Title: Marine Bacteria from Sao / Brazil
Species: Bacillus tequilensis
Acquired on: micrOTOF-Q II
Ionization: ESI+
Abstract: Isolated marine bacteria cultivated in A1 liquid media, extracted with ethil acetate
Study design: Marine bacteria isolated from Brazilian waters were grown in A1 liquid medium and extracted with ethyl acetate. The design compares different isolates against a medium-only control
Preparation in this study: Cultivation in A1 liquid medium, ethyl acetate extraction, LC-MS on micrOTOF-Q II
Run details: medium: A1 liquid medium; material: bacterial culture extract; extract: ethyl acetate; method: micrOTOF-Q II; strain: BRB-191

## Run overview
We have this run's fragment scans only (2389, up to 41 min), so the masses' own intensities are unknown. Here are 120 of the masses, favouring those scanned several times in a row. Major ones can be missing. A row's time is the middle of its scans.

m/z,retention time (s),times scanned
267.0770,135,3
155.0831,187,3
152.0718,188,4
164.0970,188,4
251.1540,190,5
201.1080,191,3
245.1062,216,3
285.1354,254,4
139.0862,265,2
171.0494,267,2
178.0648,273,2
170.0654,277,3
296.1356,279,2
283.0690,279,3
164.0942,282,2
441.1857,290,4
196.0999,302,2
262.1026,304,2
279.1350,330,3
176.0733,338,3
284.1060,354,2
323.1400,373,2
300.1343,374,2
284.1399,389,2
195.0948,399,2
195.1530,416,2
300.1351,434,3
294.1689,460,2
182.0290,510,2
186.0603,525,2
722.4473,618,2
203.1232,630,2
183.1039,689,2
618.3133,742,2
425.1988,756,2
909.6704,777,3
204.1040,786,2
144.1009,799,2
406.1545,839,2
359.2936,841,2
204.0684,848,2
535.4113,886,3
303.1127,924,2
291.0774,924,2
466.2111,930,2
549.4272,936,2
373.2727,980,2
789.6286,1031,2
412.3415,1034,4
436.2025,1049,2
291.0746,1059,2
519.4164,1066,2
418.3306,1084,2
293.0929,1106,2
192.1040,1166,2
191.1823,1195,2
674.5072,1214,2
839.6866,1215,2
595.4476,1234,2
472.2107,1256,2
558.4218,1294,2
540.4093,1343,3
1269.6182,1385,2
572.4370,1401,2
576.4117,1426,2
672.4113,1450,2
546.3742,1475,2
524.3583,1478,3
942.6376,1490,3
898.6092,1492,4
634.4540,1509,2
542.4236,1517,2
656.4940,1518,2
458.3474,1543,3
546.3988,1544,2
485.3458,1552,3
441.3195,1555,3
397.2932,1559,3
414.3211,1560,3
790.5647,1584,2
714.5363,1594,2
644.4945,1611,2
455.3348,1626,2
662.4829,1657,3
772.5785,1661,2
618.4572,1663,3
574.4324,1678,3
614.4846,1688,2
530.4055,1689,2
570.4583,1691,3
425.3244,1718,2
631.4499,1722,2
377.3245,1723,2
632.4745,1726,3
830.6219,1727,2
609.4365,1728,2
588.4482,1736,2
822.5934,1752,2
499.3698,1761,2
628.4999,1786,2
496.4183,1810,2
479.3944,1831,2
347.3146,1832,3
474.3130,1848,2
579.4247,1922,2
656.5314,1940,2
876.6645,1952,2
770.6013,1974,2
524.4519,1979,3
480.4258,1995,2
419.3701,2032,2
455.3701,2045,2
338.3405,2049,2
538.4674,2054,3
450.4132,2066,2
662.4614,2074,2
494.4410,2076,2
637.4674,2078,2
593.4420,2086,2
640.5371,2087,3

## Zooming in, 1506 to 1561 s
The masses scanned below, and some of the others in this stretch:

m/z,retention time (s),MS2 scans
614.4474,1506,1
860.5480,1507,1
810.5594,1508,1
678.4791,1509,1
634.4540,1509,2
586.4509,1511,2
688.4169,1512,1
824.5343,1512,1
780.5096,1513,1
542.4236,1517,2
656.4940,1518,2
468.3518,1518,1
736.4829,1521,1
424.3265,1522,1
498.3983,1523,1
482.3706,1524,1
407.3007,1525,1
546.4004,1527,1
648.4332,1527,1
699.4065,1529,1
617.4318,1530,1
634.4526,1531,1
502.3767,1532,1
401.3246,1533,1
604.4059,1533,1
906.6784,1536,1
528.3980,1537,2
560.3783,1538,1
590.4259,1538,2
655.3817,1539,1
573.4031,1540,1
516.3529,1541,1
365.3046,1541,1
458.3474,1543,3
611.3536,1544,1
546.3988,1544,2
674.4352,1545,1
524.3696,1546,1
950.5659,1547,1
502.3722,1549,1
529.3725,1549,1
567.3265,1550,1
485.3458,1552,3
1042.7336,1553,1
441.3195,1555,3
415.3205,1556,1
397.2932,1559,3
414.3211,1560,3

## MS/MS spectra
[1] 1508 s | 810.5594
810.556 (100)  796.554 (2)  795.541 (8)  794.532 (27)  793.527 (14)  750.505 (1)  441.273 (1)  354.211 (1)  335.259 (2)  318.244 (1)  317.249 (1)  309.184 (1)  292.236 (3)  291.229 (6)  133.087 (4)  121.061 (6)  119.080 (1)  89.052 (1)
Likely formula C41H76O14 ([M+NH4]+, ion C41H80NO14+). (p = 0.85).
Structure candidates for C41H76O14 [M+NH4]+, most likely first:
  CCCCCCCCCc1ccc(OCCOCCOCCOCCOCCOCCOCCOCCOCCOCCOCCOCCOCCO)cc1 52%
  CCC(C)CCC(CC)c1ccc(OCCOCCOCCOCCOCCOCCOCCOCCOCCOCCOCCOCCOCCO)cc1 4%
  something else 44%
Peak assignments:
  m/z 133.087 C6H13O3+
  m/z 291.229 C19H31O2+
  m/z 309.184 C21H25O2+
  m/z 317.249 C21H33O2+
  m/z 318.244 C20H32NO2+
  m/z 354.211 C15H32NO8+
  m/z 441.273 C31H37O2+
  m/z 793.527 C41H77O14+ (loss of NH3)
  m/z 810.556 precursor

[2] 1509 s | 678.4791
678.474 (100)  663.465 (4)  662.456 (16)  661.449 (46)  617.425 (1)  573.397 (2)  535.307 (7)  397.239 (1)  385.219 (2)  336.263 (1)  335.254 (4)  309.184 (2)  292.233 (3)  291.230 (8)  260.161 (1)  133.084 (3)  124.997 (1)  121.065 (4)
Likely formula C35H64O11 ([M+NH4]+, ion C35H68NO11+). (p = 0.93).
Structure candidates for C35H64O11 [M+NH4]+, most likely first:
  CCCCCCCCCc1ccc(OCCOCCOCCOCCOCCOCCOCCOCCOCCOCCO)cc1 49%
  CC(C)CCCCCCc1ccc(OCCOCCOCCOCCOCCOCCOCCOCCOCCOCCO)cc1 4%
  CCCCCCCCCc1ccccc1OCCOCCOCCOCCOCCOCCOCCOCCOCCOCCO 4%
  CC(C)C(C)CC(C)(C)c1ccc(OCCOCCOCCOCCOCCOCCOCCOCCOCCOCCO)cc1 4%
  CCCCCCC(C)(C)c1ccc(OCCOCCOCCOCCOCCOCCOCCOCCOCCOCCO)cc1 4%
  something else 35%
Peak assignments:
  m/z 121.065 C8H9O+
  m/z 133.084 C6H13O3+
  m/z 291.230 C19H31O2+
  m/z 309.184 C21H25O2+
  m/z 335.254 C21H35O3+
  m/z 535.307 C26H47O11+
  m/z 573.397 C31H57O9+
  m/z 661.449 C35H65O11+ (loss of NH3)
  m/z 678.474 precursor

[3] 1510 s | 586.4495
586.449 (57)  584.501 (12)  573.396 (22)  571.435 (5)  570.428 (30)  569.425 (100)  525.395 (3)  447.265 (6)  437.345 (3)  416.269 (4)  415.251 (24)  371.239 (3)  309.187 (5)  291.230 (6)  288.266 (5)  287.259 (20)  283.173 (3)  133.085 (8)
Likely formula C29H60O10 ([M+NH4]+, ion C29H64NO10+). (p = 0.81). Class: Organooxygen compounds.
Structure candidates for C29H60O10 [M+NH4]+, most likely first:
  CCCCCCCCCCCOCCOCCOCCOCCOCCOCCOCCOCCOCCO 49%
  something else 51%
Peak assignments:
  m/z 133.085 C6H13O3+
  m/z 287.259 C17H35O3+
  m/z 288.266 C20H34N+
  m/z 291.230 C19H31O2+
  m/z 415.251 C18H39O10+
  m/z 569.425 C29H61O10+ (loss of NH3)
  m/z 586.449 precursor

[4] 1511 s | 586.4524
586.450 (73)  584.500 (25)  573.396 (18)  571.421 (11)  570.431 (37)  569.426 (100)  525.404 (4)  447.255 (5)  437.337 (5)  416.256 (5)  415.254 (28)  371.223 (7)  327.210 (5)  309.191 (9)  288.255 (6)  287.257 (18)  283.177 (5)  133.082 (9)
Likely formula C29H60O10 ([M+NH4]+, ion C29H64NO10+). (p = 0.78). Class: Organooxygen compounds. A better scan would help confirm this.
Structure candidates for C29H60O10 [M+NH4]+, most likely first:
  CCCCCCCCCCCOCCOCCOCCOCCOCCOCCOCCOCCOCCO 35%
  something else 65%
Peak assignments:
  m/z 287.257 C17H35O3+
  m/z 309.191 C14H29O7+
  m/z 371.223 C16H35O9+
  m/z 415.254 C18H39O10+
  m/z 569.426 C29H61O10+ (loss of NH3)
  m/z 586.450 precursor

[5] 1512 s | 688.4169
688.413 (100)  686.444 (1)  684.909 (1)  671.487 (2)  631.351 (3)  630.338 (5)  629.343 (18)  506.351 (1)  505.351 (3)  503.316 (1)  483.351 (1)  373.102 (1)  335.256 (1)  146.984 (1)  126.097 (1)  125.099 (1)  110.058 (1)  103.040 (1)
Tentatively the lipid PC 25:1;O2 (C33H64NO10P, [M+Na]+). (p = 0.60).
Peak assignments:
  m/z 103.040 C4H7O3+
  m/z 146.984 C4H4O4P+
  m/z 629.343 C30H55NaO10P+ (loss of C3H9N)
  m/z 630.338 C29H54NNaO10P+ (loss of C4H10)
  m/z 631.351 C30H57NaO10P+ (loss of C3H7N)
  m/z 688.413 precursor

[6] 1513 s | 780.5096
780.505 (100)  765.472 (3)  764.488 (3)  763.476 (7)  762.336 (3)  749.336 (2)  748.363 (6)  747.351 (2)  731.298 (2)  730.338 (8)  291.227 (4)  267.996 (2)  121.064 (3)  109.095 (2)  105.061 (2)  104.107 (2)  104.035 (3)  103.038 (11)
Losses from the precursor: NH3 to 763.476. By mass alone: 104.107 C5H14NO+, 103.038 C4H7O3+. No confident formula. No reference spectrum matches.

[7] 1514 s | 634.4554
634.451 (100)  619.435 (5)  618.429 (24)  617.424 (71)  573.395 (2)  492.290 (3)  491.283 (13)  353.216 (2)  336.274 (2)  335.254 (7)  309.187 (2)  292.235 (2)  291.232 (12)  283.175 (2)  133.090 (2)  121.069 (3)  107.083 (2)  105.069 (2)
[M+NH4]+ of C33H60O10; best candidate, uncertain: Nonoxynol-9, CCCCCCCCCc1ccc(OCCOCCOCCOCCOCCOCCOCCOCCOCCO)cc1. (p = 0.52).
Structure candidates for C33H60O10 [M+NH4]+, most likely first:
  Nonoxynol-9, CCCCCCCCCc1ccc(OCCOCCOCCOCCOCCOCCOCCOCCOCCO)cc1 52%
  CCC(C)CCC(CC)c1ccc(OCCOCCOCCOCCOCCOCCOCCOCCOCCO)cc1 8%
  CCC(C)CC(C)(CC)c1ccc(OCCOCCOCCOCCOCCOCCOCCOCCOCCO)cc1 7%
  CCCCCCC(C)(C)c1ccc(OCCOCCOCCOCCOCCOCCOCCOCCOCCO)cc1 3%
  something else 30%
Peak assignments:
  m/z 291.232 C19H31O2+
  m/z 335.254 C21H35O3+
  m/z 491.283 C24H43O10+
  m/z 617.424 C33H61O10+ (loss of NH3)
  m/z 634.451 precursor

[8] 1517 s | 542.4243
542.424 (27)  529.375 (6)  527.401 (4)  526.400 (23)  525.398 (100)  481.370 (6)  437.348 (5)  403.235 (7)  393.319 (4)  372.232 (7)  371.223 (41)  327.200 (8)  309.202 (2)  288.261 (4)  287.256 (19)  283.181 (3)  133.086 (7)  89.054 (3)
Likely formula C27H56O9 ([M+NH4]+, ion C27H60NO9+). (p = 0.73).
Structure candidates for C27H56O9 [M+NH4]+, most likely first:
  CCCCCCCCCCCOCCOCCOCCOCCOCCOCCOCCOCCO 49%
  something else 51%
Peak assignments:
  m/z 133.086 C6H13O3+
  m/z 287.256 C17H35O3+
  m/z 327.200 C14H31O8+
  m/z 371.223 C16H35O9+
  m/z 481.370 C25H53O8+ (loss of C2H7NO)
  m/z 525.398 C27H57O9+ (loss of NH3)
  m/z 542.424 precursor

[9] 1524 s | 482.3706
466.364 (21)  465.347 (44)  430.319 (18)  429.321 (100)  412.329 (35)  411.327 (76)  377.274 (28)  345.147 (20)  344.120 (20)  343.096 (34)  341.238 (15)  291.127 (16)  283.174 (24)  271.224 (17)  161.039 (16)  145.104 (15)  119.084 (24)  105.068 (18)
Formula candidates: C30H48N3O2+, score 0.30. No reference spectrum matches.

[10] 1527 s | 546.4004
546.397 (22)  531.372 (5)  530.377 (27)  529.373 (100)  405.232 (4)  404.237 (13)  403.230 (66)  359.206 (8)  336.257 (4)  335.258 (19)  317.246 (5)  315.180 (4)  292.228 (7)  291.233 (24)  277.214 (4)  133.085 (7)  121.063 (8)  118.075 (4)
Likely formula C29H52O8 ([M+NH4]+, ion C29H56NO8+). (p = 0.89). Class: Benzene and substituted derivatives.
Structure candidates for C29H52O8 [M+NH4]+, most likely first:
  CCCCCCC(C)(C)c1ccc(OCCOCCOCCOCCOCCOCCOCCO)cc1 8%
  CCCCCCCCCc1ccc(OCCOCCOCCOCCOCCOCCOCCO)cc1 5%
  something else 87%
Peak assignments:
  m/z 121.063 C8H9O+
  m/z 291.233 C19H31O2+
  m/z 292.228 C18H30NO2+
  m/z 359.206 C18H31O7+
  m/z 403.230 C20H35O8+
  m/z 529.373 C29H53O8+ (loss of NH3)
  m/z 546.397 precursor

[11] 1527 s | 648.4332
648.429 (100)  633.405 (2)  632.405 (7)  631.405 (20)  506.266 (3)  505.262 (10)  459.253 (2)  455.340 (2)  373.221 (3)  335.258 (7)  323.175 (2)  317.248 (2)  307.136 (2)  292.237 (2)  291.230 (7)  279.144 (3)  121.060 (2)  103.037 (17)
Losses from the precursor: NH3 to 631.405. By mass alone: 103.037 C4H7O3+. Formula candidates: C39H58N3O5+, score 0.14. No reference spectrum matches.

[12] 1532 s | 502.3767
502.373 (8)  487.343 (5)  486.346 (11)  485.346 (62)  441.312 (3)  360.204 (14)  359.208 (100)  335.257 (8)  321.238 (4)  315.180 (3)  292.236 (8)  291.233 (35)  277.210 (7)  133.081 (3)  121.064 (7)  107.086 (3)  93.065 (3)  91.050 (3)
Likely formula C27H48O7 ([M+NH4]+, ion C27H52NO7+). (p = 0.94).
Structure candidates for C27H48O7 [M+NH4]+, most likely first:
  CCCCCCC(C)(C)c1ccc(OCCOCCOCCOCCOCCOCCO)cc1 16%
  CCCCCCCCCc1ccc(OCCOCCOCCOCCOCCOCCO)cc1 4%
  something else 80%
Peak assignments:
  m/z 121.064 C8H9O+
  m/z 359.208 C18H31O7+
  m/z 360.204 C17H30NO7+
  m/z 485.346 C27H49O7+ (loss of NH3)
  m/z 502.373 precursor

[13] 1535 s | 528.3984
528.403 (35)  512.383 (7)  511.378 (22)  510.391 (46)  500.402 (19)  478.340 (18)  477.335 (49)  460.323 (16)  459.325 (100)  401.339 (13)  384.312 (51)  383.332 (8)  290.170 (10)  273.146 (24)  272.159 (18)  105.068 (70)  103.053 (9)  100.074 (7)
Likely formula C28H53N3O6 ([M+H]+, ion C28H54N3O6+). (p = 0.75).
Peak assignments:
  m/z 100.074 C5H10NO+
  m/z 103.053 C8H7+
  m/z 105.068 C8H9+
  m/z 272.159 C12H22N3O4+
  m/z 273.146 C17H21O3+
  m/z 383.332 C27H43O+
  m/z 500.402 C27H54N3O5+ (loss of CO)
  m/z 510.391 C28H52N3O5+ (loss of H2O)
  m/z 528.403 precursor

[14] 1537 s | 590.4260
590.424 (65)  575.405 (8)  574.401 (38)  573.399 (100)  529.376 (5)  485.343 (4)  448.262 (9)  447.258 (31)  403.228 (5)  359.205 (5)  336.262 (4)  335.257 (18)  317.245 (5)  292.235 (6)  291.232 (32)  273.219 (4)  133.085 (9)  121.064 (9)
Ion formula probably C31H60NO9+. (p = 0.57).
Structure candidates for C31H56O9 [M+NH4]+, most likely first:
  CCCCCCCCCc1ccc(OCCOCCOCCOCCOCCOCCOCCOCCO)cc1 13%
  CCCCCCC(C)(C)c1ccc(OCCOCCOCCOCCOCCOCCOCCOCCO)cc1 7%
  something else 80%
Peak assignments:
  m/z 121.064 C8H9O+
  m/z 291.232 C19H31O2+
  m/z 317.245 C21H33O2+
  m/z 359.205 C18H31O7+
  m/z 403.228 C20H35O8+
  m/z 447.258 C22H39O9+
  m/z 529.376 C29H53O8+ (loss of C2H7NO)
  m/z 573.399 C31H57O9+ (loss of NH3)
  m/z 590.424 precursor

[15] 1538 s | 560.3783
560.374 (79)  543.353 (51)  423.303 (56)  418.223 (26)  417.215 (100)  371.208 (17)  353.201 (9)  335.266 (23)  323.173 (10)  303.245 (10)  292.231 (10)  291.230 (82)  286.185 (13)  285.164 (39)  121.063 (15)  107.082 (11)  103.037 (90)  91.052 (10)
Losses from the precursor: NH3 to 543.353. By mass alone: 103.037 C4H7O3+. No confident formula. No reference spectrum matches.

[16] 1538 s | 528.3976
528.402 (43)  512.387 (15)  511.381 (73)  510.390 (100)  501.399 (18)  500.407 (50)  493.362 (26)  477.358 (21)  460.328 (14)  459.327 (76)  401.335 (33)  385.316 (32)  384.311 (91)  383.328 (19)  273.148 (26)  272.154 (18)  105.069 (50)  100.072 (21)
Likely formula C28H53N3O6 ([M+H]+, ion C28H54N3O6+). (p = 0.73).
Peak assignments:
  m/z 105.069 C8H9+
  m/z 273.148 C17H21O3+
  m/z 384.311 C22H42NO4+
  m/z 493.362 C28H49N2O5+ (loss of H2O + NH3)
  m/z 500.407 C27H54N3O5+ (loss of CO)
  m/z 510.390 C28H52N3O5+ (loss of H2O)
  m/z 528.402 precursor

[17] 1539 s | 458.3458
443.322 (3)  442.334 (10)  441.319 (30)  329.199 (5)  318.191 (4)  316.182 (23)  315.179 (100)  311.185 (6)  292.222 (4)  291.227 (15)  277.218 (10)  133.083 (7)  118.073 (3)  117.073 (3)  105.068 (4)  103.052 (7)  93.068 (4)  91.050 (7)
Likely formula C25H44O6 ([M+NH4]+, ion C25H48NO6+). (p = 0.87).
Structure candidates for C25H44O6 [M+NH4]+, most likely first:
  CCCCCCC(C)(C)c1ccc(OCCOCCOCCOCCOCCO)cc1 26%
  CCCCCCCCCc1ccc(OCCOCCOCCOCCOCCO)cc1 11%
  CCCCCC(C)(CC)c1ccc(OCCOCCOCCOCCOCCO)cc1 4%
  something else 59%
Peak assignments:
  m/z 93.068 C7H9+
  m/z 315.179 C16H27O6+
  m/z 441.319 C25H45O6+ (loss of NH3)

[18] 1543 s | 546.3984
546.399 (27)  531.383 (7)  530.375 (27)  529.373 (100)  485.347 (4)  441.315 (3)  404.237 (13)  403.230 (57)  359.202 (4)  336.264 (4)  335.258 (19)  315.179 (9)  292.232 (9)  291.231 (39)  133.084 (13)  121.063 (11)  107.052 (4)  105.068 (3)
Likely formula C29H52O8 ([M+NH4]+, ion C29H56NO8+). (p = 0.89). Class: Benzene and substituted derivatives.
Structure candidates for C29H52O8 [M+NH4]+, most likely first:
  CCCCCCC(C)(C)c1ccc(OCCOCCOCCOCCOCCOCCOCCO)cc1 8%
  CCCCCCCCCc1ccc(OCCOCCOCCOCCOCCOCCOCCO)cc1 5%
  something else 87%
Peak assignments:
  m/z 121.063 C8H9O+
  m/z 291.231 C19H31O2+
  m/z 315.179 C16H27O6+
  m/z 359.202 C18H31O7+
  m/z 403.230 C20H35O8+
  m/z 485.347 C27H49O7+ (loss of C2H7NO)
  m/z 529.373 C29H53O8+ (loss of NH3)
  m/z 546.399 precursor

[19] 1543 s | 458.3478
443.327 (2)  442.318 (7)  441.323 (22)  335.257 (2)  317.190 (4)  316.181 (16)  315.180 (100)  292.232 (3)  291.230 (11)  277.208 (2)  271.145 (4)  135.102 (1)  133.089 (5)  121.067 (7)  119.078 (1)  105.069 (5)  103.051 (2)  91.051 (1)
Likely formula C25H44O6 ([M+NH4]+, ion C25H48NO6+). (p = 0.93).
Structure candidates for C25H44O6 [M+NH4]+, most likely first:
  CCCCCCC(C)(C)c1ccc(OCCOCCOCCOCCOCCO)cc1 26%
  CCCCCCCCCc1ccc(OCCOCCOCCOCCOCCO)cc1 11%
  CCCCCC(C)(CC)c1ccc(OCCOCCOCCOCCOCCO)cc1 4%
  something else 59%
Peak assignments:
  m/z 105.069 C8H9+
  m/z 315.180 C16H27O6+
  m/z 441.323 C25H45O6+ (loss of NH3)
  m/z 442.318 C24H44NO6+ (loss of CH4)

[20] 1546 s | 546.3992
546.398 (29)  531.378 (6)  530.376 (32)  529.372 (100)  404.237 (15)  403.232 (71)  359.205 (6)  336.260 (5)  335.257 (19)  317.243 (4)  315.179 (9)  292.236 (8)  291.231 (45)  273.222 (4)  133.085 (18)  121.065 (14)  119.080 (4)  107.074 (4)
Likely formula C29H52O8 ([M+NH4]+, ion C29H56NO8+). (p = 0.89). Class: Benzene and substituted derivatives.
Structure candidates for C29H52O8 [M+NH4]+, most likely first:
  CCCCCCC(C)(C)c1ccc(OCCOCCOCCOCCOCCOCCOCCO)cc1 8%
  CCCCCCCCCc1ccc(OCCOCCOCCOCCOCCOCCOCCO)cc1 5%
  something else 87%
Peak assignments:
  m/z 121.065 C8H9O+
  m/z 273.222 C19H29O+
  m/z 291.231 C19H31O2+
  m/z 315.179 C16H27O6+
  m/z 359.205 C18H31O7+
  m/z 403.232 C20H35O8+
  m/z 529.372 C29H53O8+ (loss of NH3)
  m/z 546.398 precursor

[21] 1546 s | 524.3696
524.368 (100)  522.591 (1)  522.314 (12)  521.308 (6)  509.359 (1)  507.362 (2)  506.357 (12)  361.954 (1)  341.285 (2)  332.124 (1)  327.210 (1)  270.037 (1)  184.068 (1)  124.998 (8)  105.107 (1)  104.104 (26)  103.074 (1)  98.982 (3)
The ion is C26H55NO7P+.

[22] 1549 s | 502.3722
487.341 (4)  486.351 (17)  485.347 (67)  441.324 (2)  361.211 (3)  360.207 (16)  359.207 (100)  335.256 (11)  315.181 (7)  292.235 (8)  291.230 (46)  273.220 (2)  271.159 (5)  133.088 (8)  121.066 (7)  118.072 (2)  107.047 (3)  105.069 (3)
Likely formula C27H48O7 ([M+NH4]+, ion C27H52NO7+). (p = 0.95).
Structure candidates for C27H48O7 [M+NH4]+, most likely first:
  CCCCCCC(C)(C)c1ccc(OCCOCCOCCOCCOCCOCCO)cc1 16%
  CCCCCCCCCc1ccc(OCCOCCOCCOCCOCCOCCO)cc1 4%
  something else 80%
Peak assignments:
  m/z 121.066 C8H9O+
  m/z 315.181 C16H27O6+
  m/z 359.207 C18H31O7+
  m/z 485.347 C27H49O7+ (loss of NH3)

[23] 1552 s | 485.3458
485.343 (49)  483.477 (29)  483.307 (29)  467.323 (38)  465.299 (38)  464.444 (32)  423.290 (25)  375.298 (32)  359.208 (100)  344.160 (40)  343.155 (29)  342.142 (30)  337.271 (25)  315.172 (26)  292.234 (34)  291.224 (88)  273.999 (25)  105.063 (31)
Appears at about the same time as scan 22, and the two masses fit one molecule, C27H48O7, as [M+NH4]+ there and [M+H]+ here. So this ion is probably C27H49O7+.

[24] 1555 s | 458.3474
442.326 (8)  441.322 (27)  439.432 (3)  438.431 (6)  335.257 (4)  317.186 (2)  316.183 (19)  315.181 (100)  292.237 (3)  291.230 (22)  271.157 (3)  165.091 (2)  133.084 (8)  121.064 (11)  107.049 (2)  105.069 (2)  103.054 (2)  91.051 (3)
Likely formula C25H44O6 ([M+NH4]+, ion C25H48NO6+). (p = 0.93).
Structure candidates for C25H44O6 [M+NH4]+, most likely first:
  CCCCCCC(C)(C)c1ccc(OCCOCCOCCOCCOCCO)cc1 26%
  CCCCCCCCCc1ccc(OCCOCCOCCOCCOCCO)cc1 11%
  CCCCCC(C)(CC)c1ccc(OCCOCCOCCOCCOCCO)cc1 4%
  something else 59%
Peak assignments:
  m/z 121.064 C8H9O+
  m/z 315.181 C16H27O6+
  m/z 441.322 C25H45O6+ (loss of NH3)

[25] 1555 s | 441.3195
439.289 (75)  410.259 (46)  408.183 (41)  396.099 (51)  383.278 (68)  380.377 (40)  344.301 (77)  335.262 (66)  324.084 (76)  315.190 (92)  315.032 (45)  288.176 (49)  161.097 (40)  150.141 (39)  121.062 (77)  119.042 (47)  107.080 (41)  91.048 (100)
Ion formula probably C25H45O6+. This ion alone may not settle the call. Much of the strong signal is not assigned to this ion.

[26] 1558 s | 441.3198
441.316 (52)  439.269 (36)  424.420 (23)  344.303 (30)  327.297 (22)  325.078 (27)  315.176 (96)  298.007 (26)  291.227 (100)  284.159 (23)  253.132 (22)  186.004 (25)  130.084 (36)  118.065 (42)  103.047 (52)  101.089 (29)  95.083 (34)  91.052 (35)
Ion formula probably C25H45O6+. This ion alone may not settle the call. Much of the strong signal is not assigned to this ion.

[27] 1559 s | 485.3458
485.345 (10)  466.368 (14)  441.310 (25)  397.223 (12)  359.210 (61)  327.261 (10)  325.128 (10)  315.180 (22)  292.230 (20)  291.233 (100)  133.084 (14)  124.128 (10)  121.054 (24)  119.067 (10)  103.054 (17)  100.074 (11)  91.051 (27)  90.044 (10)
Appears at about the same time as scan 22, and together they fit one molecule, C27H48O7, as [M+NH4]+ there and [M+H]+ here. That would make the ion C27H49O7+.

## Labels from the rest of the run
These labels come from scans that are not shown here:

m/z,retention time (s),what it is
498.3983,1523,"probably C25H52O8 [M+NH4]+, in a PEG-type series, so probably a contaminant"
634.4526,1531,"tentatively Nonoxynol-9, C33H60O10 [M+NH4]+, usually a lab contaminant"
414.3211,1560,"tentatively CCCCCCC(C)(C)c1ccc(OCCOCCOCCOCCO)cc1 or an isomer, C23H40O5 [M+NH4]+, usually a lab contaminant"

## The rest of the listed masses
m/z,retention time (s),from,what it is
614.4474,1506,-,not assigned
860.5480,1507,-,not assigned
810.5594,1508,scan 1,probably C41H76O14 [M+NH4]+
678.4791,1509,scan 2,"probably C35H64O11 [M+NH4]+, in a PEG-type series, so probably a contaminant"
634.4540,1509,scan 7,"tentatively Nonoxynol-9, C33H60O10 [M+NH4]+, usually a lab contaminant"
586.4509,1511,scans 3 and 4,"probably C29H60O10 [M+NH4]+, in a PEG-type series, so probably a contaminant"
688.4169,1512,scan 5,"tentatively PC 25:1;O2, C33H64NO10P [M+Na]+"
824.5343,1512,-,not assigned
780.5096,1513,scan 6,not assigned
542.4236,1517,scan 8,"probably C27H56O9 [M+NH4]+, in a PEG-type series, so probably a contaminant"
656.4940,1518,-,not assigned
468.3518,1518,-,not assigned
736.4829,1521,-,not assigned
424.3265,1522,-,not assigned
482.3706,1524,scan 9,not assigned
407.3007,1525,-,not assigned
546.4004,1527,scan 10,"probably C29H52O8 [M+NH4]+, in a PEG-type series, so probably a contaminant"
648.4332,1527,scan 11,not assigned
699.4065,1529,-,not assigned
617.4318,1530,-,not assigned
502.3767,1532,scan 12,"probably C27H48O7 [M+NH4]+, in a PEG-type series, so probably a contaminant"
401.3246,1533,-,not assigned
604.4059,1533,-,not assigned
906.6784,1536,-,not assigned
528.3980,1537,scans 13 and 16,probably C28H53N3O6 [M+H]+
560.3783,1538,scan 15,not assigned
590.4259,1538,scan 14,"tentatively C31H60NO9+, in a PEG-type series, so probably a contaminant"
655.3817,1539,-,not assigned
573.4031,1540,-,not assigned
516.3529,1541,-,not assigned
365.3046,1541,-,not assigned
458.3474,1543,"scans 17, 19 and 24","probably C25H44O6 [M+NH4]+, in a PEG-type series, so probably a contaminant"
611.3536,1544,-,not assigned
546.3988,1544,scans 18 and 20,"probably C29H52O8 [M+NH4]+, in a PEG-type series, so probably a contaminant"
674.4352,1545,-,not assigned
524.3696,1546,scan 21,probably C26H55NO7P+
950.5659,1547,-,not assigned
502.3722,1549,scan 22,"probably C27H48O7 [M+NH4]+, in a PEG-type series, so probably a contaminant"
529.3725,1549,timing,"probably [M+H]+ of the molecule that gives 546.3988 (C29H52O8), in a PEG-type series, so probably a contaminant"
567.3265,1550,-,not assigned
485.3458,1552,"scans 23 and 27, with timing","probably [M+H]+ of the molecule that gives 502.3722 (C27H48O7), in a PEG-type series, so probably a contaminant"
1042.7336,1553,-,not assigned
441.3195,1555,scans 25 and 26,tentatively C25H45O6+ (the spectrum may be mixed)
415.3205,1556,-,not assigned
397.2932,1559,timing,"probably [M+H]+ of the molecule that gives 414.3211 (tentatively CCCCCCC(C)(C)c1ccc(OCCOCCOCCOCCO)cc1 or an isomer), usually a lab contaminant"

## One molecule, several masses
- At 1544 s, 2 masses probably come from one molecule, C29H52O8, in a PEG-type series, so probably a contaminant: 546.3988 [M+NH4]+ and 529.3725 [M+H]+.
- At 1549 s, 2 masses probably come from one molecule, C27H48O7, in a PEG-type series, so probably a contaminant: 502.3722 [M+NH4]+ and 485.3458 [M+H]+.
- At 1560 s, 2 masses probably come from one molecule, tentatively CCCCCCC(C)(C)c1ccc(OCCOCCOCCOCCO)cc1 or an isomer (C23H40O5), usually a lab contaminant: 414.3211 [M+NH4]+ and 397.2932 [M+H]+.